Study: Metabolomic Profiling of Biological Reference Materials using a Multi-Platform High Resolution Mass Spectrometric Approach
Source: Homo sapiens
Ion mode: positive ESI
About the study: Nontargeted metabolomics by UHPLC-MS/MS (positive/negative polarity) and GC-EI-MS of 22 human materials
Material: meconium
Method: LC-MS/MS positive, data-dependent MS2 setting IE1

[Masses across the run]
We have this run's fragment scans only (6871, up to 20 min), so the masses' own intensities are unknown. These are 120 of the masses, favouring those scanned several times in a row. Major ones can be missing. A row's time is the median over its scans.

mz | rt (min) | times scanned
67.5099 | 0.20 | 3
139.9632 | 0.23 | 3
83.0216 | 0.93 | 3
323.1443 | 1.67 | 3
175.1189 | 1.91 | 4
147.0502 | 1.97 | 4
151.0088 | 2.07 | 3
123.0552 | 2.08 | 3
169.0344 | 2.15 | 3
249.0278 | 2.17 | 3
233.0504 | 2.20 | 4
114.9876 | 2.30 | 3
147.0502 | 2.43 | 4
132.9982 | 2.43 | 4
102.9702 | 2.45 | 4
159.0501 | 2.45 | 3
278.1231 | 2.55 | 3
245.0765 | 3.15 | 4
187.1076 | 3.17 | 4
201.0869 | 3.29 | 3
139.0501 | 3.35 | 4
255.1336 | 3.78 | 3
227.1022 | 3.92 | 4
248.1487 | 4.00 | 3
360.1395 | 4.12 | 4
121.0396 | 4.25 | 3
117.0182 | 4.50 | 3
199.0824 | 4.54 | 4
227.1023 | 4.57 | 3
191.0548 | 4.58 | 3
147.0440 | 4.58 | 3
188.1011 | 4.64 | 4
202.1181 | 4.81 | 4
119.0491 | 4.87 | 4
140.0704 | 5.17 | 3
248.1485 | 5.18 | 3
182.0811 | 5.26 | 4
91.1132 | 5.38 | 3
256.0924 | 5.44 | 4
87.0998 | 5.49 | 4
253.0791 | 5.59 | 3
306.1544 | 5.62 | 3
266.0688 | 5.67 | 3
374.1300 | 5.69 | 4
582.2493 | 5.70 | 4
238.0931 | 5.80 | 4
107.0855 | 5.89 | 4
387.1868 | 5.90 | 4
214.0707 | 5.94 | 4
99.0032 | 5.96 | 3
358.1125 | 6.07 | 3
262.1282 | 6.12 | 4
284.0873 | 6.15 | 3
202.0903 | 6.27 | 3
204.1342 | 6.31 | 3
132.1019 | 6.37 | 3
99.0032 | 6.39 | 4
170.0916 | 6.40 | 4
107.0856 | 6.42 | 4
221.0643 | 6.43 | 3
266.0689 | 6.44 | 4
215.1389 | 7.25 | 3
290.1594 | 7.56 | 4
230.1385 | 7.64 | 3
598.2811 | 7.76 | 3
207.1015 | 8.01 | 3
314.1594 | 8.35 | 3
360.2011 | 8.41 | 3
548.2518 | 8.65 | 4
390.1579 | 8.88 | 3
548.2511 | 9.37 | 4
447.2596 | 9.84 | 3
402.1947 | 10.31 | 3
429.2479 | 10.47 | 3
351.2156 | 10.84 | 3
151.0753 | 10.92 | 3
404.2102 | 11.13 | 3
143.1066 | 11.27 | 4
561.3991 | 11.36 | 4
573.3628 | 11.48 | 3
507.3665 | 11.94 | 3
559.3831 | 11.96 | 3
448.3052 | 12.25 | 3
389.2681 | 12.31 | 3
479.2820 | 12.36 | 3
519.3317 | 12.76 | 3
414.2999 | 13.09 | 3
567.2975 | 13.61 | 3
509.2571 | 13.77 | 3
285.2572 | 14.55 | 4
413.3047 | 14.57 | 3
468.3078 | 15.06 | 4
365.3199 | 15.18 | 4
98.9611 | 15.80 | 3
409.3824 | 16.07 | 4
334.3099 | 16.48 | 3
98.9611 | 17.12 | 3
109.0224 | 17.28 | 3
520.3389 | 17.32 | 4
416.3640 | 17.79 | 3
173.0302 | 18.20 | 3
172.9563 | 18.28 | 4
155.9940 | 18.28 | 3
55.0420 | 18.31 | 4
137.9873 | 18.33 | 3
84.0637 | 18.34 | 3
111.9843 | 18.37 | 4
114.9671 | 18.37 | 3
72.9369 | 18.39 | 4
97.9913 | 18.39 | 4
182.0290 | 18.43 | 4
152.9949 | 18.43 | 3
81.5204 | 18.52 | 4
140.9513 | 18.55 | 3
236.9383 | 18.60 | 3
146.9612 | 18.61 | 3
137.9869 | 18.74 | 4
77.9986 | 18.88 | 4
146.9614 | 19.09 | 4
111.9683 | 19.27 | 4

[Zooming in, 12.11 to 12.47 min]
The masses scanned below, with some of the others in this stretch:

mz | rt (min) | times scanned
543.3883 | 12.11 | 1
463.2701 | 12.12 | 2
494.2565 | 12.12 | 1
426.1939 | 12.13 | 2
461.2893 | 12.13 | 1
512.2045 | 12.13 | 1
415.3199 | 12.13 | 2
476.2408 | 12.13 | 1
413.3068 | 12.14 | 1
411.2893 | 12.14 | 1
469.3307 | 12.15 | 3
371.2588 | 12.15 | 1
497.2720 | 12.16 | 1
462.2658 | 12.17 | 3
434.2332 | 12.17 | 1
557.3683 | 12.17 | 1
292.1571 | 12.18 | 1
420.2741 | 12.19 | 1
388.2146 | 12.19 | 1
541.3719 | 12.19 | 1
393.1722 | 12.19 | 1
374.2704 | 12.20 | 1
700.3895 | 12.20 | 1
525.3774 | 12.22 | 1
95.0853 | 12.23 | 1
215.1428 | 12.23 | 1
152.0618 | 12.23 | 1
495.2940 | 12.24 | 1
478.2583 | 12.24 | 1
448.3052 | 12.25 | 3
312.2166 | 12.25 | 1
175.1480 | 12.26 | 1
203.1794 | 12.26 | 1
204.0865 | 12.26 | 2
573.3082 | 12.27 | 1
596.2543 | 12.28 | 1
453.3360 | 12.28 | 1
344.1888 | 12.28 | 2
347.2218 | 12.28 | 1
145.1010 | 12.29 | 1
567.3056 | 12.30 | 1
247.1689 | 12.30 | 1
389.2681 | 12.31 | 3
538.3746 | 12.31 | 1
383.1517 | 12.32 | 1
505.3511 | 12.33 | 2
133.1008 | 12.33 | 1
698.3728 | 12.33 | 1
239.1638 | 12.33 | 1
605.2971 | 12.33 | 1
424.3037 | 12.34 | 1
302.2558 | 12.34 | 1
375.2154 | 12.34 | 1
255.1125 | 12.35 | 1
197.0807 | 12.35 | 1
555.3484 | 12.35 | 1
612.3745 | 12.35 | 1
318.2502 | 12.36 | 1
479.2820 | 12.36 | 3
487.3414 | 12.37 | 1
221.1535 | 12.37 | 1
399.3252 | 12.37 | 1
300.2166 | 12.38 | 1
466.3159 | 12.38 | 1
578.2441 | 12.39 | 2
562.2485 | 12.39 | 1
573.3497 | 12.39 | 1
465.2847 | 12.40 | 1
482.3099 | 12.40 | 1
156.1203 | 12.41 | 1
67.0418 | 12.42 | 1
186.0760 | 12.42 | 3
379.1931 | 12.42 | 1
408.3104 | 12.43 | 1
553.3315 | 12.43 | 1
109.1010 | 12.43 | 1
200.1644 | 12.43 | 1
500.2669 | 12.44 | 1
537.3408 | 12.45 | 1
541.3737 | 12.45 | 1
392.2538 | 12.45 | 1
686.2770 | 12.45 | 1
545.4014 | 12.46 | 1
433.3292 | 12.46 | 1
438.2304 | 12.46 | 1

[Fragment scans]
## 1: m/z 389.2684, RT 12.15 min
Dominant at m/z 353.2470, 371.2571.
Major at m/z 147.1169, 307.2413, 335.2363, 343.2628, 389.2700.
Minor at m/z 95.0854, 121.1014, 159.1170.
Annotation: The ion is best explained as C24H37O4+.
Annotated peaks:
95.0854 C7H11+
121.1014 C9H13+
147.1169 C11H15+
159.1170 C12H15+
307.2413 C23H31+
335.2363 C24H31O+ loss of 3 H2O
343.2628 C23H35O2+ loss of CH2O2
353.2470 C24H33O2+ loss of 2 H2O
371.2571 C24H35O3+ loss of H2O
389.2700 precursor

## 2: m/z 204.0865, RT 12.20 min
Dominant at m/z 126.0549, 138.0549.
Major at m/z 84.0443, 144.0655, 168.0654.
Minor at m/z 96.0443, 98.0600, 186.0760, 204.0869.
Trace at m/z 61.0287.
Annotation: The ion is C8H14NO5+. Likely class: Organooxygen compounds.
Annotated peaks:
84.0443 C4H6NO+
96.0443 C5H6NO+
98.0600 C5H8NO+
126.0549 C6H8NO2+ loss of C2H6O3
138.0549 C7H8NO2+
144.0655 C6H10NO3+ loss of C2H4O2
168.0654 C8H10NO3+ loss of 2 H2O
186.0760 C8H12NO4+ loss of H2O
204.0869 precursor

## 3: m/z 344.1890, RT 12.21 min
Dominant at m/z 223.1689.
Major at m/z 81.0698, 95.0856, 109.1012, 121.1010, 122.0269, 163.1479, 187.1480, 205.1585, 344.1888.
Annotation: Likely formula C17H29NO4S ([M+H]+, ion C17H30NO4S+). Likely class: Carboxylic acids and derivatives.
Annotated peaks:
81.0698 C6H9+
95.0856 C7H11+
109.1012 C8H13+
121.1010 C9H13+
122.0269 C3H8NO2S+
163.1479 C12H19+
187.1480 C14H19+
205.1585 C14H21O+
223.1689 C14H23O2+
344.1888 precursor

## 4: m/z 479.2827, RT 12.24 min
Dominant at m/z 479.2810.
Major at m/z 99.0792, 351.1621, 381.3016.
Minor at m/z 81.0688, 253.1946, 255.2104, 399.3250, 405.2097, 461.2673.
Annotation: Tentative composition C27H43O5S+.
Annotated peaks:
253.1946 C19H25+
255.2104 C19H27+
351.1621 C19H27O4S+
399.3250 C27H43O2+ loss of SO3
405.2097 C23H33O4S+ loss of C4H10O
479.2810 precursor

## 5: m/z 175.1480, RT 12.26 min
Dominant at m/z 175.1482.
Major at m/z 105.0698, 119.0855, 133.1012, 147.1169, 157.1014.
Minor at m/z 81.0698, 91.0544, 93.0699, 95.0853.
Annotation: The ion is C13H19+.
Annotated peaks:
81.0698 C6H9+ loss of C7H10
91.0544 C7H7+ loss of C6H12
93.0699 C7H9+ loss of C6H10
95.0853 C7H11+ loss of C6H8
105.0698 C8H9+ loss of C5H10
119.0855 C9H11+ loss of C4H8
133.1012 C10H13+ loss of C3H6
147.1169 C11H15+ loss of C2H4
175.1482 precursor

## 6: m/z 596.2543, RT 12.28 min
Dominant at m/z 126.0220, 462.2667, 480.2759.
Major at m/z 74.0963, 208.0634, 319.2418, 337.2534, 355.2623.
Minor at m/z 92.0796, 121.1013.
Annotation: Likely formula C26H45NO10S2 ([M+H]+, ion C26H46NO10S2+). Likely class: Steroids and steroid derivatives.
Annotated peaks:
74.0963 C4H12N+
121.1013 C9H13+
126.0220 C2H8NO3S+
208.0634 C7H14NO4S+
319.2418 C24H31+
337.2534 C24H33O+
355.2623 C24H35O2+
Structure candidates for C26H45NO10S2 [M+H]+, most likely first:
CC(CCC(=O)NCCS(=O)(=O)O)C1CCC2C3C(OS(=O)(=O)O)C(O)C4CC(O)CCC4(C)C3CCC12C (0.13)
other (0.87)

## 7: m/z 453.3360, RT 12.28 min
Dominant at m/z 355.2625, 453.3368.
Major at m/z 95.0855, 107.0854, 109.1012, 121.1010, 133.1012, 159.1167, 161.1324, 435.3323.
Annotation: The ion is C30H45O3+.
Annotated peaks:
95.0855 C7H11+
107.0854 C8H11+
109.1012 C8H13+
121.1010 C9H13+
133.1012 C10H13+
159.1167 C12H15+
161.1324 C12H17+
355.2625 C24H35O2+ loss of C6H10O
453.3368 precursor

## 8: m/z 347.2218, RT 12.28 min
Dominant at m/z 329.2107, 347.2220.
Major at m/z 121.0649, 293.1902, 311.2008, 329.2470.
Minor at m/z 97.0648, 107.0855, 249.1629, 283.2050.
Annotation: Tentative: Corticosterone (C21H30O4, [M+H]+), C12(C)CCC(=O)C=C1CCC1C2C(O)CC2(C)C(C(=O)CO)CCC12, or a close isomer. Class: Lipids and lipid-like molecules > Steroids and steroid derivatives.
Annotated peaks:
97.0648 C6H9O+
107.0855 C8H11+
121.0649 C8H9O+
293.1902 C21H25O+ loss of 3 H2O
311.2008 C21H27O2+ loss of 2 H2O
329.2107 C21H29O3+ loss of H2O
347.2220 precursor

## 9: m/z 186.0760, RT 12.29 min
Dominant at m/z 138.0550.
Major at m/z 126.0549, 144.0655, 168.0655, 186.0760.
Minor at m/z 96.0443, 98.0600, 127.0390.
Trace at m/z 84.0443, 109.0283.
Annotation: The ion is C8H12NO4+. Likely class: Organooxygen compounds.
Annotated peaks:
96.0443 C5H6NO+ loss of C3H6O3
98.0600 C5H8NO+ loss of C3H4O3
126.0549 C6H8NO2+ loss of C2H4O2
127.0390 C6H7O3+ loss of C2H5NO
138.0550 C7H8NO2+ loss of CH4O2
144.0655 C6H10NO3+ loss of C2H2O
168.0655 C8H10NO3+ loss of H2O
186.0760 precursor

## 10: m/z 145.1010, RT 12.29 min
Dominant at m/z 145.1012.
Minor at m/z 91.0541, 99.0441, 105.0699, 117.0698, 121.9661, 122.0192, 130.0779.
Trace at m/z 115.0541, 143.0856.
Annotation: The ion is C11H13+.
Annotated peaks:
91.0541 C7H7+ loss of C4H6
105.0699 C8H9+ loss of C3H4
115.0541 C9H7+ loss of C2H6
117.0698 C9H9+ loss of C2H4
130.0779 C10H10+•
145.1012 precursor

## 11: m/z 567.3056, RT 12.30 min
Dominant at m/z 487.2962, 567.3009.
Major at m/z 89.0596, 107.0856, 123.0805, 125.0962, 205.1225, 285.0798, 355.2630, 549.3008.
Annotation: By mass alone: 125.0962 C8H13O+, 123.0805 C8H11O+, 107.0856 C8H11+, 89.0596 C4H9O2+. Formula: undetermined. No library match.

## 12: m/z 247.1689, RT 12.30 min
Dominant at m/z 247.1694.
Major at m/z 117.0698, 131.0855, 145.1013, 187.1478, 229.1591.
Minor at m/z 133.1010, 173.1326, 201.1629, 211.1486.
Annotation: The ion is C16H23O2+.
Annotated peaks:
117.0698 C9H9+
131.0855 C10H11+
133.1010 C10H13+
145.1013 C11H13+
173.1326 C13H17+ loss of C3H6O2
187.1478 C14H19+ loss of C2H4O2
201.1629 C15H21+ loss of CH2O2
211.1486 C16H19+ loss of 2 H2O
229.1591 C16H21O+ loss of H2O
247.1694 precursor

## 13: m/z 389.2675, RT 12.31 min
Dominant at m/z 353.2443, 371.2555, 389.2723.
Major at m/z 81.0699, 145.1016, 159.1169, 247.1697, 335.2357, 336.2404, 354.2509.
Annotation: Mass differences fit 3 H2O to 335.2357. By mass alone: 159.1169 C12H15+, 145.1016 C11H13+, 81.0699 C6H9+. Formula: undetermined. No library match.

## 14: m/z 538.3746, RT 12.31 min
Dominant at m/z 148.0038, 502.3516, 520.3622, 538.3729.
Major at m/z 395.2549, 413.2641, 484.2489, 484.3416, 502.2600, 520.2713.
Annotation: Tentative composition C30H52NO7+.
Annotated peaks:
484.3416 C30H46NO4+ loss of 3 H2O
502.3516 C30H48NO5+ loss of 2 H2O
520.3622 C30H50NO6+ loss of H2O
538.3729 precursor

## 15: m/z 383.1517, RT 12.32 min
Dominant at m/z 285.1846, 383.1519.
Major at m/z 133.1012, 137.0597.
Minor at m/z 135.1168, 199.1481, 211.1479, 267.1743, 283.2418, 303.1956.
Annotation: Level 4: C19H26O6S | [M+H]+.
Annotated peaks:
133.1012 C10H13+
135.1168 C10H15+
137.0597 C8H9O2+
199.1481 C15H19+
211.1479 C16H19+
285.1846 C19H25O2+ loss of H2O4S
303.1956 C19H27O3+ loss of SO3
383.1519 precursor

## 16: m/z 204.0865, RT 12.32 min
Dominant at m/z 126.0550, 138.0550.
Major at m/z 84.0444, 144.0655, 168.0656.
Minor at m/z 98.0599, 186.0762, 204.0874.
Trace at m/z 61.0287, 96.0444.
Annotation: The ion is C8H14NO5+. Likely class: Organooxygen compounds.
Annotated peaks:
84.0444 C4H6NO+
98.0599 C5H8NO+
126.0550 C6H8NO2+ loss of C2H6O3
138.0550 C7H8NO2+
144.0655 C6H10NO3+ loss of C2H4O2
168.0656 C8H10NO3+ loss of 2 H2O
186.0762 C8H12NO4+ loss of H2O
204.0874 precursor

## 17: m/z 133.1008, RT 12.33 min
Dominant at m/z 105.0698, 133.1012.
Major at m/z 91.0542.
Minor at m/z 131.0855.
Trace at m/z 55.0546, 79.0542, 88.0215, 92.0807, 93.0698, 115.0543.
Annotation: The ion is C10H13+.
Annotated peaks:
79.0542 C6H7+ loss of C4H6
91.0542 C7H7+ loss of C3H6
105.0698 C8H9+ loss of C2H4
133.1012 precursor

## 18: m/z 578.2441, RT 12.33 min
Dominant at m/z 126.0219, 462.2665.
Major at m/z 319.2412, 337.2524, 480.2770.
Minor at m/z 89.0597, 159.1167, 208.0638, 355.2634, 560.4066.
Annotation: The ion is C26H44NO9S2+. Likely class: Steroids and steroid derivatives.
Annotated peaks:
89.0597 C4H9O2+
126.0219 C2H8NO3S+
159.1167 C12H15+
208.0638 C7H14NO4S+
319.2412 C24H31+
337.2524 C24H33O+
355.2634 C24H35O2+
480.2770 C26H42NO5S+ loss of H2O4S

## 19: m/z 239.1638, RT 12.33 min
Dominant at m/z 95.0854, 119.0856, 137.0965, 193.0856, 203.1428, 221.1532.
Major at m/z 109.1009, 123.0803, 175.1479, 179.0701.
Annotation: The ion is C14H23O3+.
Annotated peaks:
95.0854 C7H11+
109.1009 C8H13+
119.0856 C9H11+
123.0803 C8H11O+
137.0965 C9H13O+
175.1479 C13H19+ loss of CH2O2 + H2O
203.1428 C14H19O+ loss of 2 H2O
221.1532 C14H21O2+ loss of H2O

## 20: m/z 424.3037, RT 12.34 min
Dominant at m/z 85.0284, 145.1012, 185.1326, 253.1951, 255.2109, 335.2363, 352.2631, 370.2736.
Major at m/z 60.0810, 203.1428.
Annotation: acylcarnitine; CAR 17:3;O; C24H41NO5; [M+H]+.
Annotated peaks:
60.0810 C3H10N+
85.0284 C4H5O2+
145.1012 C11H13+
185.1326 C14H17+
203.1428 C14H19O+
335.2363 C24H31O+
352.2631 C24H34NO+
370.2736 C24H36NO2+ loss of 3 H2O

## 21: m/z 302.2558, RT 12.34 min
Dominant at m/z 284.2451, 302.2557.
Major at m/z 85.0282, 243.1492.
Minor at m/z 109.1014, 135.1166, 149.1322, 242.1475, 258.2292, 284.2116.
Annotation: Mass differences fit H2O to 284.2451. By mass alone: 149.1322 C11H17+, 135.1166 C10H15+, 109.1014 C8H13+, 85.0282 C4H5O2+. Formula: undetermined. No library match.

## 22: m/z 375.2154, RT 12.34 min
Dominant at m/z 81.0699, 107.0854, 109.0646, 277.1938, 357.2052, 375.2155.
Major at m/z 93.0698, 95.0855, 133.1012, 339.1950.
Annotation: Tentative composition C22H31O5+.
Annotated peaks:
81.0699 C6H9+
93.0698 C7H9+
95.0855 C7H11+
107.0854 C8H11+
109.0646 C7H9O+
133.1012 C10H13+
339.1950 C22H27O3+ loss of 2 H2O
357.2052 C22H29O4+ loss of H2O
375.2155 precursor

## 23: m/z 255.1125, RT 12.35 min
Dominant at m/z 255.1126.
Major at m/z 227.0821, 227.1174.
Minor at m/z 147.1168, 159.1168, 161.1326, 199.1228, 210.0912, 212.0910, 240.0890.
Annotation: The ion is C15H15N2O2+.
Annotated peaks:
159.1168 C12H15+ loss of C3N2O2
199.1228 C13H15N2+ loss of C2O2
210.0912 C14H12NO+ loss of CH3NO
227.0821 C13H11N2O2+ loss of C2H4
227.1174 C14H15N2O+ loss of CO
240.0890 C14H12N2O2+•
255.1126 precursor

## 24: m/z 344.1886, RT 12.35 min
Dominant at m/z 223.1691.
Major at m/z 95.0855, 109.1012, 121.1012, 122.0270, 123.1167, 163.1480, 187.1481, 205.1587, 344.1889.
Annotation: Likely formula C17H29NO4S ([M+H]+, ion C17H30NO4S+). Likely class: Carboxylic acids and derivatives.
Annotated peaks:
95.0855 C7H11+
109.1012 C8H13+
121.1012 C9H13+
122.0270 C3H8NO2S+
123.1167 C9H15+
163.1480 C12H19+
187.1481 C14H19+
205.1587 C14H21O+
223.1691 C14H23O2+
344.1889 precursor

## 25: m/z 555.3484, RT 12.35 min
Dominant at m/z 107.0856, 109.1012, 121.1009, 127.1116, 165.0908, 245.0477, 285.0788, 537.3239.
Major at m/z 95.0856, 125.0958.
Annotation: By mass alone: 127.1116 C8H15O+, 125.0958 C8H13O+, 121.1009 C9H13+, 109.1012 C8H13+, 107.0856 C8H11+, 95.0856 C7H11+. Formula: undetermined. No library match.

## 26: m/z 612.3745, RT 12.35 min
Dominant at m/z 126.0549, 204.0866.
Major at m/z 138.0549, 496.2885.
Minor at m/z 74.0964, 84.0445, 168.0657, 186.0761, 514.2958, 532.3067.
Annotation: Likely formula C32H53NO10 ([M+H]+, ion C32H54NO10+). Likely class: Steroids and steroid derivatives.
Annotated peaks:
74.0964 C4H12N+
84.0445 C4H6NO+
126.0549 C6H8NO2+
138.0549 C7H8NO2+
168.0657 C8H10NO3+
186.0761 C8H12NO4+
204.0866 C8H14NO5+
Structure candidates for C32H53NO10 [M+H]+, most likely first:
CC(=O)NC1C(OC2CCC3(C)C(C2)C(O)C(O)C2C4CCC(C(C)CCC(=O)O)C4(C)CCC23)OC(CO)C(O)C1O (0.17)
CC(=O)NC1C(OC2CCC3(C)C(C2)CC(O)C2C3CC(O)C3(C)C(C(C)CCC(=O)O)CCC23)OC(CO)C(O)C1O (0.11)
CC(=O)NC1C(OC2C(O)C3C4CCC(C(C)CCC(=O)O)C4(C)CCC3C3(C)CCC(O)CC23)OC(CO)C(O)C1O (in silico) (0.06)
other (0.66)

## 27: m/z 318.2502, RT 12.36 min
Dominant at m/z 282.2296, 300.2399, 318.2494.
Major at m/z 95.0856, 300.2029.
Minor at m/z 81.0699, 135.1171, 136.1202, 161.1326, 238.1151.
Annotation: Mass differences fit H2O to 300.2399, 2 H2O to 282.2296. By mass alone: 135.1171 C10H15+, 95.0856 C7H11+, 81.0699 C6H9+. Formula: undetermined. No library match.

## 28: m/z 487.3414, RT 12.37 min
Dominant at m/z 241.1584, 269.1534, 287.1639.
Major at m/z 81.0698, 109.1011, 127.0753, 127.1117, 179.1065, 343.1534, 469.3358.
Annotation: The ion is C30H47O5+.
Annotated peaks:
81.0698 C6H9+
109.1011 C8H13+
127.0753 C7H11O2+
127.1117 C8H15O+
179.1065 C11H15O2+
241.1584 C17H21O+
269.1534 C18H21O2+
287.1639 C18H23O3+

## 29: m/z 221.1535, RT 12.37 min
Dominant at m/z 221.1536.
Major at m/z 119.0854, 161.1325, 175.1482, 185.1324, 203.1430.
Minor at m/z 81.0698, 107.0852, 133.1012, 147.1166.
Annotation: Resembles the [M+H-H2O]+ spectrum of 5-(6-Methyl-6-hydroxyheptyl)furan-2(5H)-one (CC(C)(O)CCCCCC1C=CC(=O)O1, m/z 195.1380); the precursor differs by +C2H2. That gives C14H21O2+. Suggests C2H2 more (two carbons and a double bond). The link is tentative.
Annotated peaks:
81.0698 C6H9+
107.0852 C8H11+
119.0854 C9H11+
133.1012 C10H13+ loss of C4H8O2
147.1166 C11H15+ loss of C3H6O2
161.1325 C12H17+ loss of C2H4O2
175.1482 C13H19+ loss of CH2O2
185.1324 C14H17+ loss of 2 H2O
203.1430 C14H19O+ loss of H2O
221.1536 precursor

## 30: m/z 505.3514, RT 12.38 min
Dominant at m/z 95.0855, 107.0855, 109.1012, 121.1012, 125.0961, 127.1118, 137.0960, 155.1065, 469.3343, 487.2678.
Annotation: The ion is C30H49O6+.
Annotated peaks:
95.0855 C7H11+
107.0855 C8H11+
109.1012 C8H13+
121.1012 C9H13+
125.0961 C8H13O+
127.1118 C8H15O+
137.0960 C9H13O+
155.1065 C9H15O2+

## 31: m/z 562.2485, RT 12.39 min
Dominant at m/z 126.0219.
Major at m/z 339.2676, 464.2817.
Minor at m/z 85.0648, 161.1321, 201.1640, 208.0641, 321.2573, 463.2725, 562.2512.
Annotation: The ion is C25H40NO13+. A better scan would help confirm this. Some main peaks are unassigned, so the spectrum may be mixed.

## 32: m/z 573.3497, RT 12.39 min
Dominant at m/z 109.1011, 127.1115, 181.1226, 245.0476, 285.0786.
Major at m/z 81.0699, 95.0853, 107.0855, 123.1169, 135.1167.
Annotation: By mass alone: 135.1167 C10H15+, 127.1115 C8H15O+, 123.1169 C9H15+, 109.1011 C8H13+, 107.0855 C8H11+, 95.0853 C7H11+, 81.0699 C6H9+. Formula: undetermined. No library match.

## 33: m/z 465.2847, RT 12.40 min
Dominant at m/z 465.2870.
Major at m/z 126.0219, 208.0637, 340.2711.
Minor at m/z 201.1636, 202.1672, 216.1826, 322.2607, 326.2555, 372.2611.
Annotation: Formula: undetermined. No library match.

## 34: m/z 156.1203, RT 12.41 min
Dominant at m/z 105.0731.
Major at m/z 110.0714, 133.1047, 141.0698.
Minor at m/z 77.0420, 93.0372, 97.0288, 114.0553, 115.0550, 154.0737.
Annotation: Formula: undetermined. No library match.

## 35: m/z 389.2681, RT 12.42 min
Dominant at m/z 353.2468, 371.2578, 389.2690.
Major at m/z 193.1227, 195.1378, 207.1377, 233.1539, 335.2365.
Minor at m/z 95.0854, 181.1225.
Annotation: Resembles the [M+H-H2O]+ spectrum of Deoxycholic acid (CC(CCC(=O)O)C1CCC2C3CCC4CC(O)CCC4(C)C3CC(O)C12C, m/z 375.2894); the precursor differs by +O -H2. That gives C24H37O4+. Suggests CH2 oxidized to a carbonyl. The link is tentative.
Annotated peaks:
95.0854 C7H11+
181.1225 C11H17O2+
193.1227 C12H17O2+
195.1378 C12H19O2+
207.1377 C13H19O2+
233.1539 C15H21O2+
335.2365 C24H31O+ loss of 3 H2O
353.2468 C24H33O2+ loss of 2 H2O
371.2578 C24H35O3+ loss of H2O
389.2690 precursor

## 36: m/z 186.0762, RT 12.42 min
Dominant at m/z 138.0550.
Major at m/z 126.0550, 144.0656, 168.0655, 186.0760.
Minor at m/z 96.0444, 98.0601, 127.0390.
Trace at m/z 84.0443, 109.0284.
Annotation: The ion is C8H12NO4+. Likely class: Organooxygen compounds.
Annotated peaks:
96.0444 C5H6NO+ loss of C3H6O3
98.0601 C5H8NO+ loss of C3H4O3
126.0550 C6H8NO2+ loss of C2H4O2
127.0390 C6H7O3+ loss of C2H5NO
138.0550 C7H8NO2+ loss of CH4O2
144.0656 C6H10NO3+ loss of C2H2O
168.0655 C8H10NO3+ loss of H2O
186.0760 precursor

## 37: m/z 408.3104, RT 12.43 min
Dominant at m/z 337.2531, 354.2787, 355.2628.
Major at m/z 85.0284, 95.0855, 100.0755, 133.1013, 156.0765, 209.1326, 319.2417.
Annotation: The ion is C24H42NO4+. Likely class: Steroids and steroid derivatives.
Annotated peaks:
85.0284 C4H5O2+
95.0855 C7H11+
100.0755 C5H10NO+
133.1013 C10H13+
209.1326 C16H17+
319.2417 C24H31+
337.2531 C24H33O+
354.2787 C24H36NO+ loss of 3 H2O
355.2628 C24H35O2+ loss of 2 H2O + NH3
Structure candidates, most likely first:
Apocholic acid, CC(CCC(=O)O)C1CCC2=C3CCC4CC(O)CCC4(C)C3CC(O)C21C as [M+NH4]+ (0.16)
3a,7k-chenodeoxy-cholic-acid, CC(CCC(=O)O)C1CCC2C3C(=O)CC4CC(O)CCC4(C)C3CCC12C as [M+NH4]+ (0.12)
CC(CCC(N)=O)C1CCC2C3C(O)CC4CC(O)CCC4(C)C3CC(O)C12C as [M+H]+ (0.09)
other (0.63)

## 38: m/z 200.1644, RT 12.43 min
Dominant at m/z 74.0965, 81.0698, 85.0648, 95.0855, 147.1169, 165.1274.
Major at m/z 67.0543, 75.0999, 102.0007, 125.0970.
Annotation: The ion is C11H22NO2+.
Annotated peaks:
67.0543 C5H7+
74.0965 C4H12N+
81.0698 C6H9+
85.0648 C5H9O+
95.0855 C7H11+
125.0970 C8H13O+ loss of C3H9NO
147.1169 C11H15+ loss of 2 H2O + NH3
165.1274 C11H17O+ loss of H2O + NH3

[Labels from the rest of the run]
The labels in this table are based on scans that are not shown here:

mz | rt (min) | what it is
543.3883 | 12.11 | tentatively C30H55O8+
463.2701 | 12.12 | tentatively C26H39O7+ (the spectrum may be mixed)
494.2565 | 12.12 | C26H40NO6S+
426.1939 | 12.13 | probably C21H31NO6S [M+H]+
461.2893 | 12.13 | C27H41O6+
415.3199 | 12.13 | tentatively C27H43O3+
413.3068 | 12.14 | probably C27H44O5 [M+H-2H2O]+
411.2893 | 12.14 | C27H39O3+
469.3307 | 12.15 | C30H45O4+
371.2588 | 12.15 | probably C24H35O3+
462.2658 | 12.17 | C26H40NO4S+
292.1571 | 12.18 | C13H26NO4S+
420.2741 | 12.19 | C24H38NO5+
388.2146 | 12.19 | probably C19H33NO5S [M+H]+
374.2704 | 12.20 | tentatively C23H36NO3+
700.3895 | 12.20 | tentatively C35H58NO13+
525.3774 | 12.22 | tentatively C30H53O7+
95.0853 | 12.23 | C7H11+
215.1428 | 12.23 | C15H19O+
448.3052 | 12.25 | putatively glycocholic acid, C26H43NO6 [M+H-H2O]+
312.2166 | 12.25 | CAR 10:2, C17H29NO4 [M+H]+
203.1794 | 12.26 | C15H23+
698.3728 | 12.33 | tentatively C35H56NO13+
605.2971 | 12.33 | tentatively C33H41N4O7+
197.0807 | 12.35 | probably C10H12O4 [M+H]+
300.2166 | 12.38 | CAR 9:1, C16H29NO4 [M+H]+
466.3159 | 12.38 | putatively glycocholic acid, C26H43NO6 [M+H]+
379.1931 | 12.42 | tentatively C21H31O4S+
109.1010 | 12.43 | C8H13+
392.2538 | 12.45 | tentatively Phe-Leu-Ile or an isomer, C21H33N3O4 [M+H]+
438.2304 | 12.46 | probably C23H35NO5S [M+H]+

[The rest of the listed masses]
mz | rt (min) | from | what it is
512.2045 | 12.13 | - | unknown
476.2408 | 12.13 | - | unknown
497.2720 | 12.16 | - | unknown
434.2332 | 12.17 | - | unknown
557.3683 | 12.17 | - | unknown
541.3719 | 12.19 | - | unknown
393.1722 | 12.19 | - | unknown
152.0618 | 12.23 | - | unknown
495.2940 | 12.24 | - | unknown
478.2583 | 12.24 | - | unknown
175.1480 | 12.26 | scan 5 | C13H19+
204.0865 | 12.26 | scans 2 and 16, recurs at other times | C8H14NO5+ (perhaps background, or a peak's tail)
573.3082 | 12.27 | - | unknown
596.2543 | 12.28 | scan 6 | probably C26H45NO10S2 [M+H]+
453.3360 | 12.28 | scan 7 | C30H45O3+
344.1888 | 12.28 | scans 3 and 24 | probably C17H29NO4S [M+H]+
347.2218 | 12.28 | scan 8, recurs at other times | tentatively Corticosterone or an isomer, C21H30O4 [M+H]+ (perhaps background, or a peak's tail)
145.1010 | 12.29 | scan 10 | C11H13+
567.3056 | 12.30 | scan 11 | unknown
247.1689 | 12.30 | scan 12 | C16H23O2+
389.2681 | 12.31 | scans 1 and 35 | C24H37O4+
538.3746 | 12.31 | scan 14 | tentatively C30H52NO7+
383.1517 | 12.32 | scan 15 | probably C19H26O6S [M+H]+
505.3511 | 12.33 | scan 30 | C30H49O6+
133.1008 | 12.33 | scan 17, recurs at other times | C10H13+ (perhaps background, or a peak's tail)
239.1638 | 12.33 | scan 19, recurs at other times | C14H23O3+ (perhaps background, or a peak's tail)
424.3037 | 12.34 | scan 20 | CAR 17:3;O, C24H41NO5 [M+H]+
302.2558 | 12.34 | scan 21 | unknown
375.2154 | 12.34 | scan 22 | tentatively C22H31O5+
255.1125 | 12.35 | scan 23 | C15H15N2O2+
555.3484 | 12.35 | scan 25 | unknown
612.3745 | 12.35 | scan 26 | probably C32H53NO10 [M+H]+
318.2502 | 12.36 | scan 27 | unknown
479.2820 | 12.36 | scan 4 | tentatively C27H43O5S+
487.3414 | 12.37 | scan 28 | C30H47O5+
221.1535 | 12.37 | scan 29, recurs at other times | C14H21O2+ (perhaps background, or a peak's tail)
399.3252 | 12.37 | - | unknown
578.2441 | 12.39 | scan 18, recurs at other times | C26H44NO9S2+ (perhaps background, or a peak's tail)
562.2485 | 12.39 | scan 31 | probably C25H40NO13+ (the spectrum may be mixed)
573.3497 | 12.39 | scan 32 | unknown
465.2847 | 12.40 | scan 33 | unknown
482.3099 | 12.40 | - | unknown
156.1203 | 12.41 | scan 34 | unknown
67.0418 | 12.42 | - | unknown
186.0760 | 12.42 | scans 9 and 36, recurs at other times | C8H12NO4+ (perhaps background, or a peak's tail)
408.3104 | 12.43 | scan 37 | C24H42NO4+
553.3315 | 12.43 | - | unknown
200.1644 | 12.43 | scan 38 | C11H22NO2+
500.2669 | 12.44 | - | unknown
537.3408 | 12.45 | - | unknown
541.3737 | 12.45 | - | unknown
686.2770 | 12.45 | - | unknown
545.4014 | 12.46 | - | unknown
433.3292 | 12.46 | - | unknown